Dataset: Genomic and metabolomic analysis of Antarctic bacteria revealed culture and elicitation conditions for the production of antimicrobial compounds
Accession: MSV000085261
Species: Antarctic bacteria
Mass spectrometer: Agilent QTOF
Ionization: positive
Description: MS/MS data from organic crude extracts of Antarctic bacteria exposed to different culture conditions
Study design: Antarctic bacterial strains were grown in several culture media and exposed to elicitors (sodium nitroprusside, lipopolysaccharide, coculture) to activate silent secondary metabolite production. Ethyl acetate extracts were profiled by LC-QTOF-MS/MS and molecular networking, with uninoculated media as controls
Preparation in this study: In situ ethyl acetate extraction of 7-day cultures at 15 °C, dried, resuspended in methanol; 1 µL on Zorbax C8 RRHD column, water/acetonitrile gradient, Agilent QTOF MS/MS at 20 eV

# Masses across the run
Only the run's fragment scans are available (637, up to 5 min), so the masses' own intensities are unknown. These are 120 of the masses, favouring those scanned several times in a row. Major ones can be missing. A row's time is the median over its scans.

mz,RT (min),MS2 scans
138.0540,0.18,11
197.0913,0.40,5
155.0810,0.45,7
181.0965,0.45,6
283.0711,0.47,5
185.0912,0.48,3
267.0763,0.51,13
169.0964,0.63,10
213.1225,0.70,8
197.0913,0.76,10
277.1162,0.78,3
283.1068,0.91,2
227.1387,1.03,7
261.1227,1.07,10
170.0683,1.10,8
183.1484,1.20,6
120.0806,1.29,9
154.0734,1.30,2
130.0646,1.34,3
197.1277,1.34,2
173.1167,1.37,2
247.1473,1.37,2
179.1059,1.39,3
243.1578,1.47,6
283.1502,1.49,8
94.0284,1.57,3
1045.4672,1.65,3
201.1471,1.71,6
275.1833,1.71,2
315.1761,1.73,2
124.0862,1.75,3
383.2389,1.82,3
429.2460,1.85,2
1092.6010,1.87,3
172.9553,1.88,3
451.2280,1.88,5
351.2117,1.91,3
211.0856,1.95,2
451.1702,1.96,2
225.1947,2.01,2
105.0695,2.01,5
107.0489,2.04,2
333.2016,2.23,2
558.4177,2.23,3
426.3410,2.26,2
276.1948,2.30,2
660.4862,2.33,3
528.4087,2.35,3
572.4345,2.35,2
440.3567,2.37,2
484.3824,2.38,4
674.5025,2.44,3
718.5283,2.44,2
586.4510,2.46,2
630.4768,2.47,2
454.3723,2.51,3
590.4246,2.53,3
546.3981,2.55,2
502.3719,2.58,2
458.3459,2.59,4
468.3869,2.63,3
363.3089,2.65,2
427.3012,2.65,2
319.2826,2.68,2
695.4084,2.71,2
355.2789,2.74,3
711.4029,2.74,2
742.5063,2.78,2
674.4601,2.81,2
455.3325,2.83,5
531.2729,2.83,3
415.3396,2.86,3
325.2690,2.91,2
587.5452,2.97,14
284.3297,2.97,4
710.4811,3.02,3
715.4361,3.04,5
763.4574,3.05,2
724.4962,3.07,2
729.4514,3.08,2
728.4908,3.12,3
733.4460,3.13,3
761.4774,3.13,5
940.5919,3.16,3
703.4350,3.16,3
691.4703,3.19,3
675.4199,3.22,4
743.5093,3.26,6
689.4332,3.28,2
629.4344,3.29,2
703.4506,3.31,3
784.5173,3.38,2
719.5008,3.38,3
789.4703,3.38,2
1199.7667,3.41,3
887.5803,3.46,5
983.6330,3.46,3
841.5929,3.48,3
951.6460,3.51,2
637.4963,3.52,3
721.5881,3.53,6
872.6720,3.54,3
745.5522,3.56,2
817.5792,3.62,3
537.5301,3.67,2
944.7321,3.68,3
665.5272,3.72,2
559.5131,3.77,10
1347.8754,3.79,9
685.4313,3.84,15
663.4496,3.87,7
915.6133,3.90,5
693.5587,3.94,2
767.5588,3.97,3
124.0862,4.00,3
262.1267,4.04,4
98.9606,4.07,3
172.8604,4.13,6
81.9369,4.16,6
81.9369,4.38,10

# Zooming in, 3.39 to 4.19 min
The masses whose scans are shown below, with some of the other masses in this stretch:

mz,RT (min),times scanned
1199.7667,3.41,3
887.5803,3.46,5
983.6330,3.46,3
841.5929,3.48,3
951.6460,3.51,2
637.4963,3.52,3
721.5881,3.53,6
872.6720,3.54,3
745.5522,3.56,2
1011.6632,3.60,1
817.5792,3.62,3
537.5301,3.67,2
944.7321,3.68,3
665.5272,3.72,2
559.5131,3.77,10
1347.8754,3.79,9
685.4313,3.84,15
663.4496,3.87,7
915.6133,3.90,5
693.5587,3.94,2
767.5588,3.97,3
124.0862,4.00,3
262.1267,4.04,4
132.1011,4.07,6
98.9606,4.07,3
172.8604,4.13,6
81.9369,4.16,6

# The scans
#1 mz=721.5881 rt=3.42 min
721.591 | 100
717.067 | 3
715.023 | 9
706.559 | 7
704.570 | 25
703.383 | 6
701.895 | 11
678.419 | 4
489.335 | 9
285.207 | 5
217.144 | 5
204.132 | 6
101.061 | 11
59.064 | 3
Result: Tentative composition C51H77O2+. A better scan would help confirm this.

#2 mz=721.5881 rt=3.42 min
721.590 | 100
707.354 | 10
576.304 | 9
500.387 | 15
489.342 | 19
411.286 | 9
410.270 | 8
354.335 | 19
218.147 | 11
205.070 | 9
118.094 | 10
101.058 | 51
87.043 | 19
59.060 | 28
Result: Tentative composition C51H77O2+. A better scan would help confirm this.

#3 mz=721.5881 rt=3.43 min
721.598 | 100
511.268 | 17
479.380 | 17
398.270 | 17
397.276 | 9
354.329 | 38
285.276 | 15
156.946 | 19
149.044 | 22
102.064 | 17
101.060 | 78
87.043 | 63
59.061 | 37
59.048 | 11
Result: [M+H]+ of C51H76O2; a weak lead is CC(=CCCC(C)=CCCC(C)CCCC(C)CCCC(C)=CCC1=C(C)C(=O)c2ccccc2C1=O)CCC=C(C)CCC1C(C)=CCCC1(C)C or something close to it. A better scan would help confirm this.
Assigned peaks:
721.598: C51H77O2+ precursor
285.276: C18H37O2+
101.060: C5H9O2+
87.043: C4H7O2+
59.048: C3H7O+

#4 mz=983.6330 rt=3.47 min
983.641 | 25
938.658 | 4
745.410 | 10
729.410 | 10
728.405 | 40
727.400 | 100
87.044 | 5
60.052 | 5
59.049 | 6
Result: Small ions: 87.044 C4H7O2+, 59.049 C3H7O+.

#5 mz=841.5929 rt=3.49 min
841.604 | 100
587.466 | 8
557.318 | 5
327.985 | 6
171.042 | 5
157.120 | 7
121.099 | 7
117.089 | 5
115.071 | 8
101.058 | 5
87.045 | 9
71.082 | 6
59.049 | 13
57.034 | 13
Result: Small ions: 87.045 C4H7O2+, 59.049 C3H7O+, 57.034 C3H5O+.

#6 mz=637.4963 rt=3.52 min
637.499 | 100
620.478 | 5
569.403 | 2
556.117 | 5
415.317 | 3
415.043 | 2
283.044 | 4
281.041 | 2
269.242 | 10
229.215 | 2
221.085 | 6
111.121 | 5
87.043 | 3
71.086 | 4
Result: Small ions: 87.043 C4H7O2+, 71.086 C5H11+.

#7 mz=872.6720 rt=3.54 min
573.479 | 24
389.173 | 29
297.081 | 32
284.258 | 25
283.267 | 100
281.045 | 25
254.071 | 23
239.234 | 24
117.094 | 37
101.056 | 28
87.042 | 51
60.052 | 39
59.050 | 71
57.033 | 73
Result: Small ions: 59.050 C3H7O+, 57.033 C3H5O+.

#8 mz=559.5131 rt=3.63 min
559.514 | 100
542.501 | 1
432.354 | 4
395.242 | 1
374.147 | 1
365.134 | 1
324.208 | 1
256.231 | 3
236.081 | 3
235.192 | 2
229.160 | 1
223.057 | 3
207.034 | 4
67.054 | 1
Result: Ion formula C34H68N2NaO2+; adduct and structure open. Another ion of the same compound would help confirm this.

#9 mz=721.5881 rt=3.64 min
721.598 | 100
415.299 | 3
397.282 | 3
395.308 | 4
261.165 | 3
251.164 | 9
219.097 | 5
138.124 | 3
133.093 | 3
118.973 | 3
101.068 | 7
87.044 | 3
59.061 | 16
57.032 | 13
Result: Small ions: 87.044 C4H7O2+, 59.061 C2H7N2+.

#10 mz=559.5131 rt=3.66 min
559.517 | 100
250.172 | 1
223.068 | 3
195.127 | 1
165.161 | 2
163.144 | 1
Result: Ion formula C34H68N2NaO2+; adduct and structure open. Another ion of the same compound would help confirm this.

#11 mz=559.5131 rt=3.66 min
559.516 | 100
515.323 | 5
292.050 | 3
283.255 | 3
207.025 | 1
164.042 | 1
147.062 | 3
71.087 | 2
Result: Ion formula C34H68N2NaO2+; adduct and structure open. Another ion of the same compound would help confirm this.

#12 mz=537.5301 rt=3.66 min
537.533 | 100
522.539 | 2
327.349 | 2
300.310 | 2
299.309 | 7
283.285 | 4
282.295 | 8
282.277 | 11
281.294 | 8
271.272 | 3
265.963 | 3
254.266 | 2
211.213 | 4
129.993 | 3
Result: Ion formula C34H69N2O2+; adduct and structure open. A better scan would help confirm this.

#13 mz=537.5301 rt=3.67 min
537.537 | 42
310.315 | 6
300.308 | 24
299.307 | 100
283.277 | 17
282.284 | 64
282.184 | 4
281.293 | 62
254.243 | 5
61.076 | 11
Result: Likely formula C34H68N2O2 ([M+H]+, ion C34H69N2O2+). A better scan would help confirm this.
Assigned peaks:
537.537: C34H69N2O2+ precursor
299.307: C18H39N2O+
281.293: C18H37N2+
61.076: C2H9N2+
Possible structures for C34H68N2O2 [M+H]+ (probability):
N-[2-(hexadecanoylamino)ethyl]hexadecanamide, CCCCCCCCCCCCCCCC(=O)NCCNC(=O)CCCCCCCCCCCCCCC, p=0.45
something else, p=0.55

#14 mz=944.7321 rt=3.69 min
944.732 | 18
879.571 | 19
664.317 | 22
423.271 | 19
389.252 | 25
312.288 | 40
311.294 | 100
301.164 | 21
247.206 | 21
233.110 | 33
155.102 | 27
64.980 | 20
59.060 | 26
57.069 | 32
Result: Small ions: 59.060 C2H7N2+, 57.069 C4H9+.

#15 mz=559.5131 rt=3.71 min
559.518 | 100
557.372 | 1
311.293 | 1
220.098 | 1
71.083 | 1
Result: Ion formula C34H68N2NaO2+; adduct and structure open. Another ion of the same compound would help confirm this.

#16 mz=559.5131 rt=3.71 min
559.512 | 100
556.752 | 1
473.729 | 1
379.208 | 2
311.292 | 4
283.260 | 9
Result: Tentative composition C34H68N2NaO2+. Another ion of the same compound would help confirm this.
Assigned peaks:
559.512: C34H68N2NaO2+ precursor
311.292: C20H39O2+
283.260: C18H35O2+

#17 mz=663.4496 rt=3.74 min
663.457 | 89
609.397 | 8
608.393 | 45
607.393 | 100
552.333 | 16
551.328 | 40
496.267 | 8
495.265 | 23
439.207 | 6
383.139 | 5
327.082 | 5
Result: [M+H]+ of Tris(2,4-di-tert-butylphenyl)phosphate (C42H63O4P); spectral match. CC(C)(C)c1cc(C(C)(C)C)ccc1OP(=O)(Oc1ccc(C(C)(C)C)cc1C(C)(C)C)Oc1ccc(C(C)(C)C)cc1C(C)(C)C Regioisomers cannot be ruled out by MS2. Class: Organic acids and derivatives > Organic phosphoric acids and derivatives.
Assigned peaks:
663.457: C42H64O4P+ precursor
607.393: C38H56O4P+ (loss of C4H8)
551.328: C34H48O4P+
495.265: C30H40O4P+
383.139: C22H24O4P+

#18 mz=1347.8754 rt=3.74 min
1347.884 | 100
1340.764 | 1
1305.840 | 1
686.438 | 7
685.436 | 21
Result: Comes out with scan 17, and the two masses fit one molecule, C42H63O4P, as [M+H]+ there and [2M+Na]+ here. That would make the ion C84H126NaO8P2+.

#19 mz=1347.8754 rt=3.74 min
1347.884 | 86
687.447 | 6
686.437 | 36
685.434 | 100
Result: Appears at about the same time as scan 17, and the two masses fit one molecule, C42H63O4P, as [M+H]+ there and [2M+Na]+ here. The ion is then C84H126NaO8P2+.

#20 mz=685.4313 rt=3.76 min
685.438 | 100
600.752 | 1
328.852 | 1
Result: Comes out with scan 17, and together they fit one molecule, C42H63O4P, as [M+H]+ there and [M+Na]+ here. The ion is then C42H63NaO4P+.

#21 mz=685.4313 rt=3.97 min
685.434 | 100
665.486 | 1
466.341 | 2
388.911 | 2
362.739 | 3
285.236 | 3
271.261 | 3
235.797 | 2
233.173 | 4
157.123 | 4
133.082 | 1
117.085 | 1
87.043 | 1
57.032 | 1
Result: This mass peaks at the same time as that of scan 17, and together they fit one molecule, C42H63O4P, as [M+H]+ there and [M+Na]+ here. That would make the ion C42H63NaO4P+.

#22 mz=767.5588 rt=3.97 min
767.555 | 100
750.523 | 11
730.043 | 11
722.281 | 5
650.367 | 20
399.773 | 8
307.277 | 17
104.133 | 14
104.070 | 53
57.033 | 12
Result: Small ions: 104.070 C4H10NO2+, 57.033 C3H5O+.

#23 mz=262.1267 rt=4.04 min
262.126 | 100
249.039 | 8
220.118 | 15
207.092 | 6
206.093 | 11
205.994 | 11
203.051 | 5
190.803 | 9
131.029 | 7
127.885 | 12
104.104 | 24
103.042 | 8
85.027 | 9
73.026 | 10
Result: Tentative composition C11H20NO6+. A better scan would help confirm this.

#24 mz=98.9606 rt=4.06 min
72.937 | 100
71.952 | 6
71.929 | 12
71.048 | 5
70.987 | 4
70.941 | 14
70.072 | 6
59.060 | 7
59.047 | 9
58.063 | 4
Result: Likely inorganic or metal-containing ion.

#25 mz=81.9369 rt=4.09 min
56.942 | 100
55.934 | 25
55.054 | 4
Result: Likely inorganic or metal-containing ion.

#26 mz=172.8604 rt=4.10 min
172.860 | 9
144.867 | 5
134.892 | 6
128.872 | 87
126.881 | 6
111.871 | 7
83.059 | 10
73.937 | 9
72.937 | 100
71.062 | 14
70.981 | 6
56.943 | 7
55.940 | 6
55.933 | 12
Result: Likely inorganic or metal-containing ion.

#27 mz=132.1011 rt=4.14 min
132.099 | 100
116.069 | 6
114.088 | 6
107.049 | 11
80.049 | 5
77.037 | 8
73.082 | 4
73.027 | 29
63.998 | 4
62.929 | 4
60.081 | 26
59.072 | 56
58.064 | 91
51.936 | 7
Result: Precursor loses C3H9N to 73.027. Candidate ion formulas, none certain: C6H14NO2+ 0.88. Assuming C6H14NO2+: assigned ions: 116.069 C5H10NO2+, 80.049 C5H6N+, 73.027 C3H5O2+, 60.081 C3H10N+, 58.064 C3H8N+.

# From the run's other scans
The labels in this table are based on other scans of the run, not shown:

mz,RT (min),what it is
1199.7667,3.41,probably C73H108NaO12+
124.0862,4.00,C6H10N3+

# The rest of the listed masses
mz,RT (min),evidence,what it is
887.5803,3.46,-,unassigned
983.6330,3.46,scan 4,unassigned
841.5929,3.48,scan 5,unassigned
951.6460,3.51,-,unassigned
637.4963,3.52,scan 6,unassigned
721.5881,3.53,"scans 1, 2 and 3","tentatively CC(=CCCC(C)=CCCC(C)CCCC(C)CCCC(C)=CCC1=C(C)C(=O)c2ccccc2C1=O)CCC=C(C)CCC1C(C)=CCCC1(C)C or an isomer, C51H76O2 [M+H]+"
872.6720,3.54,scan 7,unassigned
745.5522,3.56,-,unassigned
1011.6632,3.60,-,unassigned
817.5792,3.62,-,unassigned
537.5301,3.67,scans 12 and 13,probably C34H68N2O2 [M+H]+
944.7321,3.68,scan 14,unassigned
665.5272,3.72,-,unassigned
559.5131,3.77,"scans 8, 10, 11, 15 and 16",probably C34H68N2NaO2+
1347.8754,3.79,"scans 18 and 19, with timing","probably [2M+Na]+ of the molecule that gives 663.4496 (putatively Tris(2,4-di-tert-butylphenyl)phosphate), usually a lab contaminant"
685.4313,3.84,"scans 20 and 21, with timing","probably [M+Na]+ of the molecule that gives 663.4496 (putatively Tris(2,4-di-tert-butylphenyl)phosphate), usually a lab contaminant"
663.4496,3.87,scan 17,"putatively Tris(2,4-di-tert-butylphenyl)phosphate, C42H63O4P [M+H]+, usually a lab contaminant"
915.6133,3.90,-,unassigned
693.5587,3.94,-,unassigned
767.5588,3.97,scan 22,unassigned
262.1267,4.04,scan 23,tentatively C11H20NO6+
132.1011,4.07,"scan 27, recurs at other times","unassigned (perhaps background, or a peak's tail)"
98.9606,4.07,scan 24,probably an inorganic or metal-containing ion
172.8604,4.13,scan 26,probably an inorganic or metal-containing ion
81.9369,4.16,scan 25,probably an inorganic or metal-containing ion

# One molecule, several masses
- At 3.87 min, 3 masses probably come from one molecule, putatively Tris(2,4-di-tert-butylphenyl)phosphate (C42H63O4P), usually a lab contaminant: 663.4496 [M+H]+, 685.4313 [M+Na]+ and 1347.8754 [2M+Na]+.